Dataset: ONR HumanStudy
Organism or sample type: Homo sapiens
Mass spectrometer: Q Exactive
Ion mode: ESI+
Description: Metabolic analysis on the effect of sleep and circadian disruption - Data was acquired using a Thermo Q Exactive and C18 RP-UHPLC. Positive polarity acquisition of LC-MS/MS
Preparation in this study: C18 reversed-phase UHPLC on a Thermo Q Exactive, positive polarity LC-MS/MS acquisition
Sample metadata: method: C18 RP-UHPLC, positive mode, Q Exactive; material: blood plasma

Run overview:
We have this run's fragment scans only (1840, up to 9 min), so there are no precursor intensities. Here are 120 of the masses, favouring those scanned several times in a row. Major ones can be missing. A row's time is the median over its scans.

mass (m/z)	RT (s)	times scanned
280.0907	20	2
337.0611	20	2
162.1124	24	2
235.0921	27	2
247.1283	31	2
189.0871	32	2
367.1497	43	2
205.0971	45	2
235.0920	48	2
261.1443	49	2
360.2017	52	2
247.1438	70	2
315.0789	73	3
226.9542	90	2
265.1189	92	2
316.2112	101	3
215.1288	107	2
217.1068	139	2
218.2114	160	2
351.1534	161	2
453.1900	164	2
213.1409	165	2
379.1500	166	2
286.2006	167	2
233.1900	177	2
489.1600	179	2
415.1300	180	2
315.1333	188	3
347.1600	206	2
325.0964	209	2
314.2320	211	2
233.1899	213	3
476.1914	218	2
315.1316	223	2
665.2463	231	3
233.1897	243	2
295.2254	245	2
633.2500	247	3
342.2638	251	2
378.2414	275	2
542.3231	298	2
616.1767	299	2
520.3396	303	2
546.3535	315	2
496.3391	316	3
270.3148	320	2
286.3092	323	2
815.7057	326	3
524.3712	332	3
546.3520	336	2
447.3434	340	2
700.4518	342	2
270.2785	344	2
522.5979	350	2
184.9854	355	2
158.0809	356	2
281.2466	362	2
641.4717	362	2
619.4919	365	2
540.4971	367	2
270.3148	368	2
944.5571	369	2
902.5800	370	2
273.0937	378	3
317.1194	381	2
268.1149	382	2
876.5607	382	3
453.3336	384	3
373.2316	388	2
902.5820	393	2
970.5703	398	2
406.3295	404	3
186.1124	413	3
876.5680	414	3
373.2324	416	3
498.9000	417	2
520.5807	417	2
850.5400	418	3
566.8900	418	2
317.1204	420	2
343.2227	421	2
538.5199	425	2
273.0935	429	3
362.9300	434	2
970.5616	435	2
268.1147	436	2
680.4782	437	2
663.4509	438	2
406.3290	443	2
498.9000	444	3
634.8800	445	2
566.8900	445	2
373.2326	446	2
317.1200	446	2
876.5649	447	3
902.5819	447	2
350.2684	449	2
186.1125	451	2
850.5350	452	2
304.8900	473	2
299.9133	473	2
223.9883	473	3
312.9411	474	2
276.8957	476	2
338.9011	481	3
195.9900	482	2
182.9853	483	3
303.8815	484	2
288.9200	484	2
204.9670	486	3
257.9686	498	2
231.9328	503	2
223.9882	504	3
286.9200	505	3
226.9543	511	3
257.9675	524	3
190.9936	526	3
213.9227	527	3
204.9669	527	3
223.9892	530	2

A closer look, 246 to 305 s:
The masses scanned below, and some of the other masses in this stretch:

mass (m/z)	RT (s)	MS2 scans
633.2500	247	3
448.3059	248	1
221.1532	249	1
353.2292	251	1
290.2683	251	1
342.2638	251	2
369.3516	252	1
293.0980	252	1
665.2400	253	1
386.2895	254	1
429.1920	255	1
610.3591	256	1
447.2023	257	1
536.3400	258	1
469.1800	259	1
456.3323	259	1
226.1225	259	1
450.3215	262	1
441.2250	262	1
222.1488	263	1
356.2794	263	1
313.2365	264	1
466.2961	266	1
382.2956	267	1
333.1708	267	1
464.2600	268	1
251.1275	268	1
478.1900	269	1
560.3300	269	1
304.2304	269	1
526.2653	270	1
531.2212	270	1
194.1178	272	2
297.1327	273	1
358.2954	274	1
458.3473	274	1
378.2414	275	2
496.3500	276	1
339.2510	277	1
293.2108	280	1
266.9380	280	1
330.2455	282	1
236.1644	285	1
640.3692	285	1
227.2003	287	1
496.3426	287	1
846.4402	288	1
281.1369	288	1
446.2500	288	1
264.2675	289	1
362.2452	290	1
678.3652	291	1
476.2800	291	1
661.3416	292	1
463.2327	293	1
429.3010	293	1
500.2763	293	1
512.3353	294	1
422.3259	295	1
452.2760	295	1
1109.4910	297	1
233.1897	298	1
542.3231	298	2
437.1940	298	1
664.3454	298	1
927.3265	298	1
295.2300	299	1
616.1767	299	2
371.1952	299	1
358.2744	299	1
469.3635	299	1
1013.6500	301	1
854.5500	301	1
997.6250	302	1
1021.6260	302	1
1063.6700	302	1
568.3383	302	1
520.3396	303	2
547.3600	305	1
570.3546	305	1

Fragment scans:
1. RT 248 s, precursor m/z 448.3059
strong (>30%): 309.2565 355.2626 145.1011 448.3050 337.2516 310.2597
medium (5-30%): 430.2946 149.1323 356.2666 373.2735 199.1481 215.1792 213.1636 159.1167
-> Ion C26H42NO5+, likely [M+H]+ of C26H41NO5; structure open. Estimated probability 0.94. Likely class: Steroids and steroid derivatives.
Assigned peaks: 145.1011 C11H13+ | 149.1323 C11H17+ | 159.1167 C12H15+ | 199.1481 C15H19+ | 213.1636 C16H21+ | 215.1792 C16H23+ | 309.2565 C23H33+ | 337.2516 C24H33O+ | 355.2626 C24H35O2+ loss of C2H7NO3 | 373.2735 C24H37O3+ loss of C2H5NO2 | 430.2946 C26H40NO4+ loss of H2O | 448.3050 C26H42NO5+ precursor
Chance of each structure for C26H41NO5 [M+H]+: CC(CCC(=O)NCC(=O)O)C1CCC2C3CCC4CC(O)CCC4(C)C3CC(=O)C12C (in silico) 0.12 | none of these 0.88

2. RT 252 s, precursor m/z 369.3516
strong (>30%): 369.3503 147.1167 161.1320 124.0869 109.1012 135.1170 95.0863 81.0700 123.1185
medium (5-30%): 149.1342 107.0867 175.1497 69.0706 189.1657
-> Composition C27H45+; not identified further. Estimated probability 1.00. Likely class: Steroids and steroid derivatives.
Assigned peaks: 69.0706 C5H9+ | 81.0700 C6H9+ | 95.0863 C7H11+ | 109.1012 C8H13+ | 135.1170 C10H15+ | 147.1167 C11H15+ | 161.1320 C12H17+ | 369.3503 C27H45+ precursor
Chance of each structure: Cholestan-3-One, CC(C)CCCC(C)C1CCC2C3CCC4CC(=O)CCC4(C)C3CCC12C as [M+H-H2O]+ 0.18 | 5-beta-cholestan-3-beta,6-beta-diol, CC(C)CCCC(C)C1CCC2C3CC(O)C4CC(O)CCC4(C)C3CCC12C as [M+H-2H2O]+ 0.07 | 5beta-cholestane-3alpha,7alpha-diol, CC(C)CCCC(C)C1CCC2C3C(O)CC4CC(O)CCC4(C)C3CCC12C as [M+H-2H2O]+ 0.06 | 5alpha-Hydroxycholesterol, CC(C)CCCC(C)C1CCC2C3CCC4(O)CC(O)CCC4(C)C3CCC12C as [M+H-2H2O]+ 0.06 | CC(C)CCCC(C)C1CCC2C3CCC4CC(O)CC(O)C4(C)C3CCC12C as [M+H-2H2O]+ 0.05 | none of these 0.58

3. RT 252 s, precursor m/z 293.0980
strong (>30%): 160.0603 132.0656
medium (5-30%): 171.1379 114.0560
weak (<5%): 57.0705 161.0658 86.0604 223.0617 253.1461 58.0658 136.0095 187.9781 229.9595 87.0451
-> C10H16N2O8, seen as [M+H]+. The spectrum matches EDTA, O=C(O)CN(CCN(CC(=O)O)CC(=O)O)CC(=O)O (MSI level 2). (Carboxylic acids and derivatives).
Assigned peaks: 86.0604 C4H8NO+ | 132.0656 C5H10NO3+ | 160.0603 C6H10NO4+ from *CCN(CC(=O)O)CC(=O)O

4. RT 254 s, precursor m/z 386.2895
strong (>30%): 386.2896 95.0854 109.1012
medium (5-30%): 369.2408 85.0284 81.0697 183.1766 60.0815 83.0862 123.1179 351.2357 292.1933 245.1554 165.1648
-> CAR 14:1;O, C21H39NO5, [M+H]+; acylcarnitine by its class-specific fragments.
Assigned peaks: 60.0815 C3H10N+ | 81.0697 C6H9+ | 83.0862 C6H11+ | 85.0284 C4H5O2+ | 95.0854 C7H11+ | 109.1012 C8H13+ | 386.2896 C21H40NO5+ precursor

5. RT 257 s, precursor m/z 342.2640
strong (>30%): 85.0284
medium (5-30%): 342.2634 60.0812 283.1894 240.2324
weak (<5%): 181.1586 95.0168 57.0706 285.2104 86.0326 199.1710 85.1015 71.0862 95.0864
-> CAR 12:1, C19H35NO4, [M+H]+; acylcarnitine by its class-specific fragments. The chain is known only by its carbons and double bonds.
Assigned peaks: 60.0812 C3H10N+ | 85.0284 C4H5O2+ | 181.1586 C12H21O+ | 240.2324 C15H30NO+ | 283.1894 C16H27O4+ loss of C3H9N | 342.2634 C19H36NO4+ precursor

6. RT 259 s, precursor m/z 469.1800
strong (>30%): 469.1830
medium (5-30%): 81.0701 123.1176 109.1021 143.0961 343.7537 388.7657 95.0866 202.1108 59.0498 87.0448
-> Ion C24H30NaO8+, likely [M+Na]+ of C24H30O8; structure open. This ion alone may not settle the call. Estimated probability 0.73.
Assigned peaks: 59.0498 C3H7O+ | 81.0701 C6H9+ | 87.0448 C4H7O2+ | 109.1021 C8H13+ | 123.1176 C9H15+ | 469.1830 C24H30NaO8+ precursor

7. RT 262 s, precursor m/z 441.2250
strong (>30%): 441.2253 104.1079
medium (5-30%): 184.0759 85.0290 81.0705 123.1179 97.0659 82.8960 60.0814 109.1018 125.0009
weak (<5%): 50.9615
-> Low-mass fragments fit 109.1018 C8H13+, 104.1079 C5H14NO+, 85.0290 C4H5O2+, 81.0705 C6H9+, 60.0814 C3H10N+. Commonly read as 104.1079 (choline), 85.0290 (the acylcarnitine marker), though other structures fit.

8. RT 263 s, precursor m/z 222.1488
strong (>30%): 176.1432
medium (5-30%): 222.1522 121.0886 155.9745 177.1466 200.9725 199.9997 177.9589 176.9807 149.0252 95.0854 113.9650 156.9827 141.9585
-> Composition C13H20NO2+; not identified further. Estimated probability 1.00. Likely class: Carboxylic acids and derivatives.
Assigned peaks: 95.0854 C7H11+ | 121.0886 C8H11N+• | 176.1432 C12H18N+ loss of CH2O2

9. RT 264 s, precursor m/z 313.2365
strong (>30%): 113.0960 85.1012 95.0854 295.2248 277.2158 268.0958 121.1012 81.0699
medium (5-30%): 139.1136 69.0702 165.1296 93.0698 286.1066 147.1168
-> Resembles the [M+H-H2O]+ spectrum of FA 18:1;O2 (m/z 297.2424); the precursor differs by +O. That gives C18H33O4+. The link is tentative.
Assigned peaks: 69.0702 C5H9+ | 81.0699 C6H9+ | 85.1012 C6H13+ | 93.0698 C7H9+ | 95.0854 C7H11+ | 113.0960 C7H13O+ | 121.1012 C9H13+ | 147.1168 C11H15+ | 277.2158 C18H29O2+ loss of 2 H2O | 295.2248 C18H31O3+ loss of H2O

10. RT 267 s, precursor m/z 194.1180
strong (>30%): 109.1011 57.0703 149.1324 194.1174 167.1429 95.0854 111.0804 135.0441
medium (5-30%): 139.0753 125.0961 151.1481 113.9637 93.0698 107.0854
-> Composition C11H16NO2+; not identified further. Estimated probability 0.96.
Assigned peaks: 57.0703 C4H9+ | 93.0698 C7H9+ | 95.0854 C7H11+ loss of C4H5NO2 | 107.0854 C8H11+ loss of C3H5NO2 | 109.1011 C8H13+ loss of C3H3NO2 | 111.0804 C7H11O+ loss of C4H5NO | 125.0961 C8H13O+ loss of C3H3NO | 135.0441 C8H7O2+ loss of C3H9N | 139.0753 C8H11O2+ loss of C3H5N | 194.1174 C11H16NO2+ precursor

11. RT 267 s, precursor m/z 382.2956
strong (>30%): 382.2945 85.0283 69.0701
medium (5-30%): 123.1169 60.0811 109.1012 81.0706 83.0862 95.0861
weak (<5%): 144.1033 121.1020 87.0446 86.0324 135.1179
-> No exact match. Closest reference: CAR 18:2 ([M+H]+ 424.3421), shifted by -42.0470 (-C3H6). That gives C22H39NO4 ([M+H]+). Most simply C3H6 fewer (shorter chain), position undetermined. The link is tentative.
Assigned peaks: 60.0811 C3H10N+ | 69.0701 C5H9+ | 81.0706 C6H9+ | 83.0862 C6H11+ | 85.0283 C4H5O2+ | 95.0861 C7H11+ | 109.1012 C8H13+ | 121.1020 C9H13+ | 123.1169 C9H15+ | 382.2945 C22H40NO4+ precursor

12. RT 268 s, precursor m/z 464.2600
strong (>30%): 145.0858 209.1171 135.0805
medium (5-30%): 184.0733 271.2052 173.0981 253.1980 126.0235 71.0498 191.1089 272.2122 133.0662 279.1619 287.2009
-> Low-mass fragments fit 71.0498 C4H7O+.

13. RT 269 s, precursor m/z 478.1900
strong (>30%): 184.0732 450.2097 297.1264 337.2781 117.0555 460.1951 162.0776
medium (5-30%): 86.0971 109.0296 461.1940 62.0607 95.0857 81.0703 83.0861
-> Low-mass fragments fit 117.0555 C5H9O3+, 95.0857 C7H11+, 86.0971 C5H12N+, 83.0861 C6H11+, 81.0703 C6H9+, 62.0607 C2H8NO+.

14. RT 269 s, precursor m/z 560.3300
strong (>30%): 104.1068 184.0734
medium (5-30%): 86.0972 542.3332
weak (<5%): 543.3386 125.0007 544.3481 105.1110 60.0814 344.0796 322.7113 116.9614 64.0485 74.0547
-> Best ion formula, uncertain: C26H52NNaO8P+. This ion alone may not settle the call. Estimated probability 0.79.
Assigned peaks: 86.0972 C5H12N+ | 104.1068 C5H14NO+

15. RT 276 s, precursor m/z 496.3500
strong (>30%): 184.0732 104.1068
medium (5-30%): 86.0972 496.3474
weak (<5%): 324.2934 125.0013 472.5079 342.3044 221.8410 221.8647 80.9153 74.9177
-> Low-mass fragments fit 104.1068 C5H14NO+, 86.0972 C5H12N+. Commonly read as 104.1068 (choline), though other structures fit.

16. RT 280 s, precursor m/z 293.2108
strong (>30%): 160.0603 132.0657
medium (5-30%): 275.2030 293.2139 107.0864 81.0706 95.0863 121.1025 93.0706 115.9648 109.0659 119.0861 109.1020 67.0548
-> Composition C18H29O3+; not identified further.

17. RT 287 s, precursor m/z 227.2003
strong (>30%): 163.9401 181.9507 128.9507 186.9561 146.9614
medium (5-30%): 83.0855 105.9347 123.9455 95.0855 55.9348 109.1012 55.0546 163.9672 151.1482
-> Ion C14H27O2+, likely [M+H]+ of C14H26O2; structure open. Some main peaks are unassigned, so the spectrum may be mixed.

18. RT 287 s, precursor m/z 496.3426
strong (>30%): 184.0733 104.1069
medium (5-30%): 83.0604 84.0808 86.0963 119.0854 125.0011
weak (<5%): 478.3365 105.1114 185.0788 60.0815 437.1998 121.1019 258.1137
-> Level 3: C24H51NO7P | [M]+ | LPC 16:0 or isomer. Compound class: lysophosphatidylcholine.
Assigned peaks: 60.0815 C3H10N+ | 86.0963 C5H12N+ | 104.1069 C5H14NO+ | 184.0733 C5H15NO4P+

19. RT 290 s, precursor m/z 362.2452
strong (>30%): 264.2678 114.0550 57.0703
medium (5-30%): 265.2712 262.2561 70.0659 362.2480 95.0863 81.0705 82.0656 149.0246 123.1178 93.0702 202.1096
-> Probably SPBP 18:1;O2, C18H38NO5P, as [M+H-H2O]+. Estimated probability 0.72.
Assigned peaks: 57.0703 C4H9+ | 70.0659 C4H8N+ | 81.0705 C6H9+ | 82.0656 C5H8N+ | 93.0702 C7H9+ | 95.0863 C7H11+ | 123.1178 C9H15+ | 264.2678 C18H34N+ loss of H3PO4 | 362.2480 C18H37NO4P+ precursor

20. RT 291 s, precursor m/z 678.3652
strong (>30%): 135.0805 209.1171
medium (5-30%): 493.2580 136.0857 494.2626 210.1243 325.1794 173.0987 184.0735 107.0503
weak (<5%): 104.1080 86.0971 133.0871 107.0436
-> Tentatively CC(C)(c1ccc(OCC(O)CO)cc1)c1ccc(OCC(O)COc2ccc(C(C)(C)c3ccc(OCC(O)CO)cc3)cc2)cc1 (C39H48O9, [M+NH4]+). Estimated probability 0.56. Likely class: Benzene and substituted derivatives.
Assigned peaks: 135.0805 C9H11O+ | 209.1171 C12H17O3+ | 325.1794 C21H25O3+ | 493.2580 C30H37O6+
Chance of each structure for C39H48O9 [M+NH4]+: CC(C)(c1ccc(OCC(O)CO)cc1)c1ccc(OCC(O)COc2ccc(C(C)(C)c3ccc(OCC(O)CO)cc3)cc2)cc1 0.56 | COC(O)COc1ccc(C(C)(C)c2ccc(OCC(O)COc3ccc(C(C)(C)c4ccc(OCC(O)OC)cc4)cc3)cc2)cc1 0.09 | none of these 0.35

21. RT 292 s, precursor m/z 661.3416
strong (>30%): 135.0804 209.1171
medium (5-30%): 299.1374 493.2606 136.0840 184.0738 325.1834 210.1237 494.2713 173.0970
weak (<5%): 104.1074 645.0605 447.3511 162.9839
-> Elutes with scan 20, and together they fit one molecule, C39H48O9, as [M+NH4]+ there and [M+H]+ here. Tentatively CC(C)(c1ccc(OCC(O)CO)cc1)c1ccc(OCC(O)COc2ccc(C(C)(C)c3ccc(OCC(O)CO)cc3)cc2)cc1 (C39H48O9, [M+H]+). Estimated probability 0.65. Likely class: Benzene and substituted derivatives.
Assigned peaks: 135.0804 C9H11O+ | 173.0970 C12H13O+ | 209.1171 C12H17O3+ | 493.2606 C30H37O6+
Chance of each structure for C39H48O9 [M+H]+: CC(C)(c1ccc(OCC(O)CO)cc1)c1ccc(OCC(O)COc2ccc(C(C)(C)c3ccc(OCC(O)CO)cc3)cc2)cc1 0.65 | COC(O)COc1ccc(C(C)(C)c2ccc(OCC(O)COc3ccc(C(C)(C)c4ccc(OCC(O)OC)cc4)cc3)cc2)cc1 0.11 | none of these 0.24

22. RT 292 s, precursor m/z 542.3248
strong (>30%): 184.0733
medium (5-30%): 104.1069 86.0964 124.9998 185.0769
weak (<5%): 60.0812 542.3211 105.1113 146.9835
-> LPC 20:5, C28H48NO7P, [M+H]+; lysophosphatidylcholine by its class-specific fragments.
Assigned peaks: 86.0964 C5H12N+ | 104.1069 C5H14NO+ | 124.9998 C2H6O4P+ | 184.0733 C5H15NO4P+ | 542.3211 C28H49NO7P+ precursor

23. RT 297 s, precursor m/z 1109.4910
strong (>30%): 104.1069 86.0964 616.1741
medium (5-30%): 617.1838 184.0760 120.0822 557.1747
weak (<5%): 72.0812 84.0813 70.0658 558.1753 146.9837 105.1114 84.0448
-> Low-mass fragments fit 104.1069 C5H14NO+, 86.0964 C5H12N+. Commonly read as 104.1069 (choline), though other structures fit.

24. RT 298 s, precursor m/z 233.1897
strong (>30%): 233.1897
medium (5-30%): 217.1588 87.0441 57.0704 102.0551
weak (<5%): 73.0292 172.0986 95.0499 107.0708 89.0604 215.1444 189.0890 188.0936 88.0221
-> Best ion formula, uncertain: C16H25O+. The call may need more than this one scan.

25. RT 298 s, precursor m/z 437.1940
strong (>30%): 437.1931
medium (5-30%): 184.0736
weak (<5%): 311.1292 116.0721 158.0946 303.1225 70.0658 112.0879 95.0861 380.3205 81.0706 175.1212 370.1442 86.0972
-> Low-mass fragments fit 95.0861 C7H11+, 86.0972 C5H12N+, 81.0706 C6H9+, 70.0658 C4H8N+. Commonly read as 70.0658 (proline immonium), though other structures fit.

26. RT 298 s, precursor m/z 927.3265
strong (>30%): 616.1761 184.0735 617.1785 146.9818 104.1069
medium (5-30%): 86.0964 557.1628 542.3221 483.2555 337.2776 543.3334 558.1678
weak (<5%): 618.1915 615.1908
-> Low-mass fragments fit 104.1069 C5H14NO+, 86.0964 C5H12N+. Commonly read as 104.1069 (choline), though other structures fit.

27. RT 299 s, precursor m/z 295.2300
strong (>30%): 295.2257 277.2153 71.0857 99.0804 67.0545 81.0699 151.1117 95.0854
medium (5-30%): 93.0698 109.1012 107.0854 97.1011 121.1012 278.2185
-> Low-mass fragments fit 95.0854 C7H11+, 93.0698 C7H9+, 81.0699 C6H9+, 71.0857 C5H11+, 67.0545 C5H7+.

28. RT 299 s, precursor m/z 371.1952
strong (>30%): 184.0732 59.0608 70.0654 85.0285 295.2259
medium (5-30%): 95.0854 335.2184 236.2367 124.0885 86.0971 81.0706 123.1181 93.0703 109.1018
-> Mass differences fit HCl to 335.2184. Low-mass fragments fit 109.1018 C8H13+, 95.0854 C7H11+, 93.0703 C7H9+, 86.0971 C5H12N+, 85.0285 C4H5O2+, 81.0706 C6H9+, 70.0654 C4H8N+, 59.0608 C2H7N2+. Commonly read as 70.0654 (proline immonium), though other structures fit. Tentative formulas, best first: C21H27N2O4+, score 0.30.

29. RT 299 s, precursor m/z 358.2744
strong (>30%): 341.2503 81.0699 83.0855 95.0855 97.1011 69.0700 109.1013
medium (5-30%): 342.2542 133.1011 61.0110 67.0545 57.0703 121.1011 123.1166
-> Low-mass fragments fit 133.1011 C10H13+, 123.1166 C9H15+, 121.1011 C9H13+, 109.1013 C8H13+, 97.1011 C7H13+, 95.0855 C7H11+, 83.0855 C6H11+, 81.0699 C6H9+, 69.0700 C5H9+, 67.0545 C5H7+, 57.0703 C4H9+.

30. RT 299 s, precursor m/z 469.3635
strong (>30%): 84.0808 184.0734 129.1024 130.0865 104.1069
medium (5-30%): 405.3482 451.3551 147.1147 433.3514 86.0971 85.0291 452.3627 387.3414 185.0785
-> Mass differences fit H2O to 451.3551, CH2O2 + H2O to 405.3482. Low-mass fragments fit 130.0865 C6H12NO2+, 129.1024 C6H13N2O+, 104.1069 C5H14NO+, 86.0971 C5H12N+, 85.0291 C4H5O2+, 84.0808 C5H10N+. Commonly read as 104.1069 (choline), 84.0808 (lysine or pipecolate immonium), though other structures fit.

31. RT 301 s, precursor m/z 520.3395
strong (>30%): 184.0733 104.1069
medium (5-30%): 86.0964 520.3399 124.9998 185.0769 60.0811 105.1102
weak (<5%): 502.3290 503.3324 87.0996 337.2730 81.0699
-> [M+H]+ of LPC 18:2, C26H50NO7P (rule-based lipid annotation).
Assigned peaks: 60.0811 C3H10N+ | 86.0964 C5H12N+ | 104.1069 C5H14NO+ | 124.9998 C2H6O4P+ | 184.0733 C5H15NO4P+ | 520.3399 C26H51NO7P+ precursor

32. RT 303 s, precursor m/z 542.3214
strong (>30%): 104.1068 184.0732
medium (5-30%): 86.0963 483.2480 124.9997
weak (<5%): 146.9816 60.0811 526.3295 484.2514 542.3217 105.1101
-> Elutes with scan 31, and the two masses fit one molecule, C26H50NO7P, as [M+H]+ there and [M+Na]+ here. Without that clue: Probably LPC 20:5, C28H48NO7P, as [M+H]+. Estimated probability 0.81.
Assigned peaks: 60.0811 C3H10N+ | 86.0963 C5H12N+ | 104.1068 C5H14NO+ | 124.9997 C2H6O4P+ | 184.0732 C5H15NO4P+ | 483.2480 C25H40O7P+ loss of C3H9N | 542.3217 C28H49NO7P+ precursor

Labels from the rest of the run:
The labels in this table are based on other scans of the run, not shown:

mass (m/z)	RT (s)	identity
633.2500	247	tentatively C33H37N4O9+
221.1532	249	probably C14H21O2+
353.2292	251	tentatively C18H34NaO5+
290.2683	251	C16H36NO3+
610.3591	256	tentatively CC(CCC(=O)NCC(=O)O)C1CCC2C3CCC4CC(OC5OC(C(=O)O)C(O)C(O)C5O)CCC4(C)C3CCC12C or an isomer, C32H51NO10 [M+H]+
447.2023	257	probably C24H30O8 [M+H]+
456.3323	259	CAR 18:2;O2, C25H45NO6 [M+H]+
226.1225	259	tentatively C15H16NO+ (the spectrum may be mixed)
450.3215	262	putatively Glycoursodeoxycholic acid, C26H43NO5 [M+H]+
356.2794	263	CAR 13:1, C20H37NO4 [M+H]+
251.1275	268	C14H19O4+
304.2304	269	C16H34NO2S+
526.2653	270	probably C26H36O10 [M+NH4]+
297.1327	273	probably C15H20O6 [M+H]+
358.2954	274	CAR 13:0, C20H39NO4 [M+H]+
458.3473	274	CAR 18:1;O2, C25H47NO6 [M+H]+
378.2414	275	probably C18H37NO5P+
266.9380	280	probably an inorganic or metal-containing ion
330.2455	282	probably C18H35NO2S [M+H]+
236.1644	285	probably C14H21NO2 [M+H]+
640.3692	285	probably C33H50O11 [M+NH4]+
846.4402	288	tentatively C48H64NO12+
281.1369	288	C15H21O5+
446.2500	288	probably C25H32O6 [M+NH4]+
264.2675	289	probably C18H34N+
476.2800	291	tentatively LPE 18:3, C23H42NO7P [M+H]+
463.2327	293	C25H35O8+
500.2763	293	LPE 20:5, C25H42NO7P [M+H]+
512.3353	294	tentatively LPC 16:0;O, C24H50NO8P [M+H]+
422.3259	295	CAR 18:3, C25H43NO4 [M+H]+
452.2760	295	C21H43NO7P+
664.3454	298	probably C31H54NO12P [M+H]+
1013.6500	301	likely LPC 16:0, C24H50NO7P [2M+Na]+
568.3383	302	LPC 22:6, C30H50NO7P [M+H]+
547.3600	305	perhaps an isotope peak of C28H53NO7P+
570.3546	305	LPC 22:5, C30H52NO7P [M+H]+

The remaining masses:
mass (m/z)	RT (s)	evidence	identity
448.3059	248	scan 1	probably C26H41NO5 [M+H]+
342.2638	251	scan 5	CAR 12:1, C19H35NO4 [M+H]+
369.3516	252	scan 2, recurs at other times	C27H45+ (perhaps background, or a peak's tail)
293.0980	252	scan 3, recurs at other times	putatively EDTA, C10H16N2O8 [M+H]+, usually a lab contaminant (perhaps background, or a peak's tail)
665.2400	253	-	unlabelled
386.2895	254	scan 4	CAR 14:1;O, C21H39NO5 [M+H]+
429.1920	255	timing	probably [M+H-H2O]+ of the molecule that gives 447.2023 (C24H30O8)
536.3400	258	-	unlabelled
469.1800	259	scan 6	probably C24H30O8 [M+Na]+
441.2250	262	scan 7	unlabelled
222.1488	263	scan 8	C13H20NO2+
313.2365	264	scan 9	C18H33O4+
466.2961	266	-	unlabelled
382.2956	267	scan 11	probably C22H39NO4 [M+H]+
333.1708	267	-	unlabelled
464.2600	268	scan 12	unlabelled
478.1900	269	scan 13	unlabelled
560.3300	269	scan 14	tentatively C26H52NNaO8P+
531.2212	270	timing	probably [M+Na]+ of the molecule that gives 526.2653 (C26H36O10)
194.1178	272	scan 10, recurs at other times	C11H16NO2+ (perhaps background, or a peak's tail)
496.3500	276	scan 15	unlabelled
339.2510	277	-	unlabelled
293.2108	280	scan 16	probably C18H29O3+
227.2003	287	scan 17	probably C14H26O2 [M+H]+ (the spectrum may be mixed)
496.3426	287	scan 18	tentatively LPC 16:0 or an isomer, C24H51NO7P [M]+
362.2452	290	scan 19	likely SPBP 18:1;O2, C18H38NO5P [M+H-H2O]+
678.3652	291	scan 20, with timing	probably [M+NH4]+ of the molecule that gives 661.3416 (C39H48O9), usually a lab contaminant
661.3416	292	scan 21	tentatively CC(C)(c1ccc(OCC(O)CO)cc1)c1ccc(OCC(O)COc2ccc(C(C)(C)c3ccc(OCC(O)CO)cc3)cc2)cc1, C39H48O9 [M+H]+, usually a lab contaminant
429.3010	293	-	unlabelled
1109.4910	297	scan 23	unlabelled
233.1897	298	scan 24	tentatively C16H25O+
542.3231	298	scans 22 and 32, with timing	LPC 20:5, C28H48NO7P [M+H]+, though it may just be [M+Na]+ of the molecule that gives 520.3396 (LPC 18:2)
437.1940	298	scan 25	unlabelled
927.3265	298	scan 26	unlabelled
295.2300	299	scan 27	unlabelled
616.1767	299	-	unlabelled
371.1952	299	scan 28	unlabelled
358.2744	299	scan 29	unlabelled
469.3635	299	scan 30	unlabelled
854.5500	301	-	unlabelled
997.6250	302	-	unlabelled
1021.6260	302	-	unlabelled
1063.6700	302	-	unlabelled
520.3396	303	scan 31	LPC 18:2, C26H50NO7P [M+H]+

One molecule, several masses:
- At 257 s, 2 masses probably come from one molecule, C24H30O8: 447.2023 [M+H]+ and 429.1920 [M+H-H2O]+.
- At 270 s, 2 masses probably come from one molecule, C26H36O10: 526.2653 [M+NH4]+ and 531.2212 [M+Na]+.
- At 292 s, 2 masses probably come from one molecule, tentatively CC(C)(c1ccc(OCC(O)CO)cc1)c1ccc(OCC(O)COc2ccc(C(C)(C)c3ccc(OCC(O)CO)cc3)cc2)cc1 (C39H48O9), usually a lab contaminant: 661.3416 [M+H]+ and 678.3652 [M+NH4]+.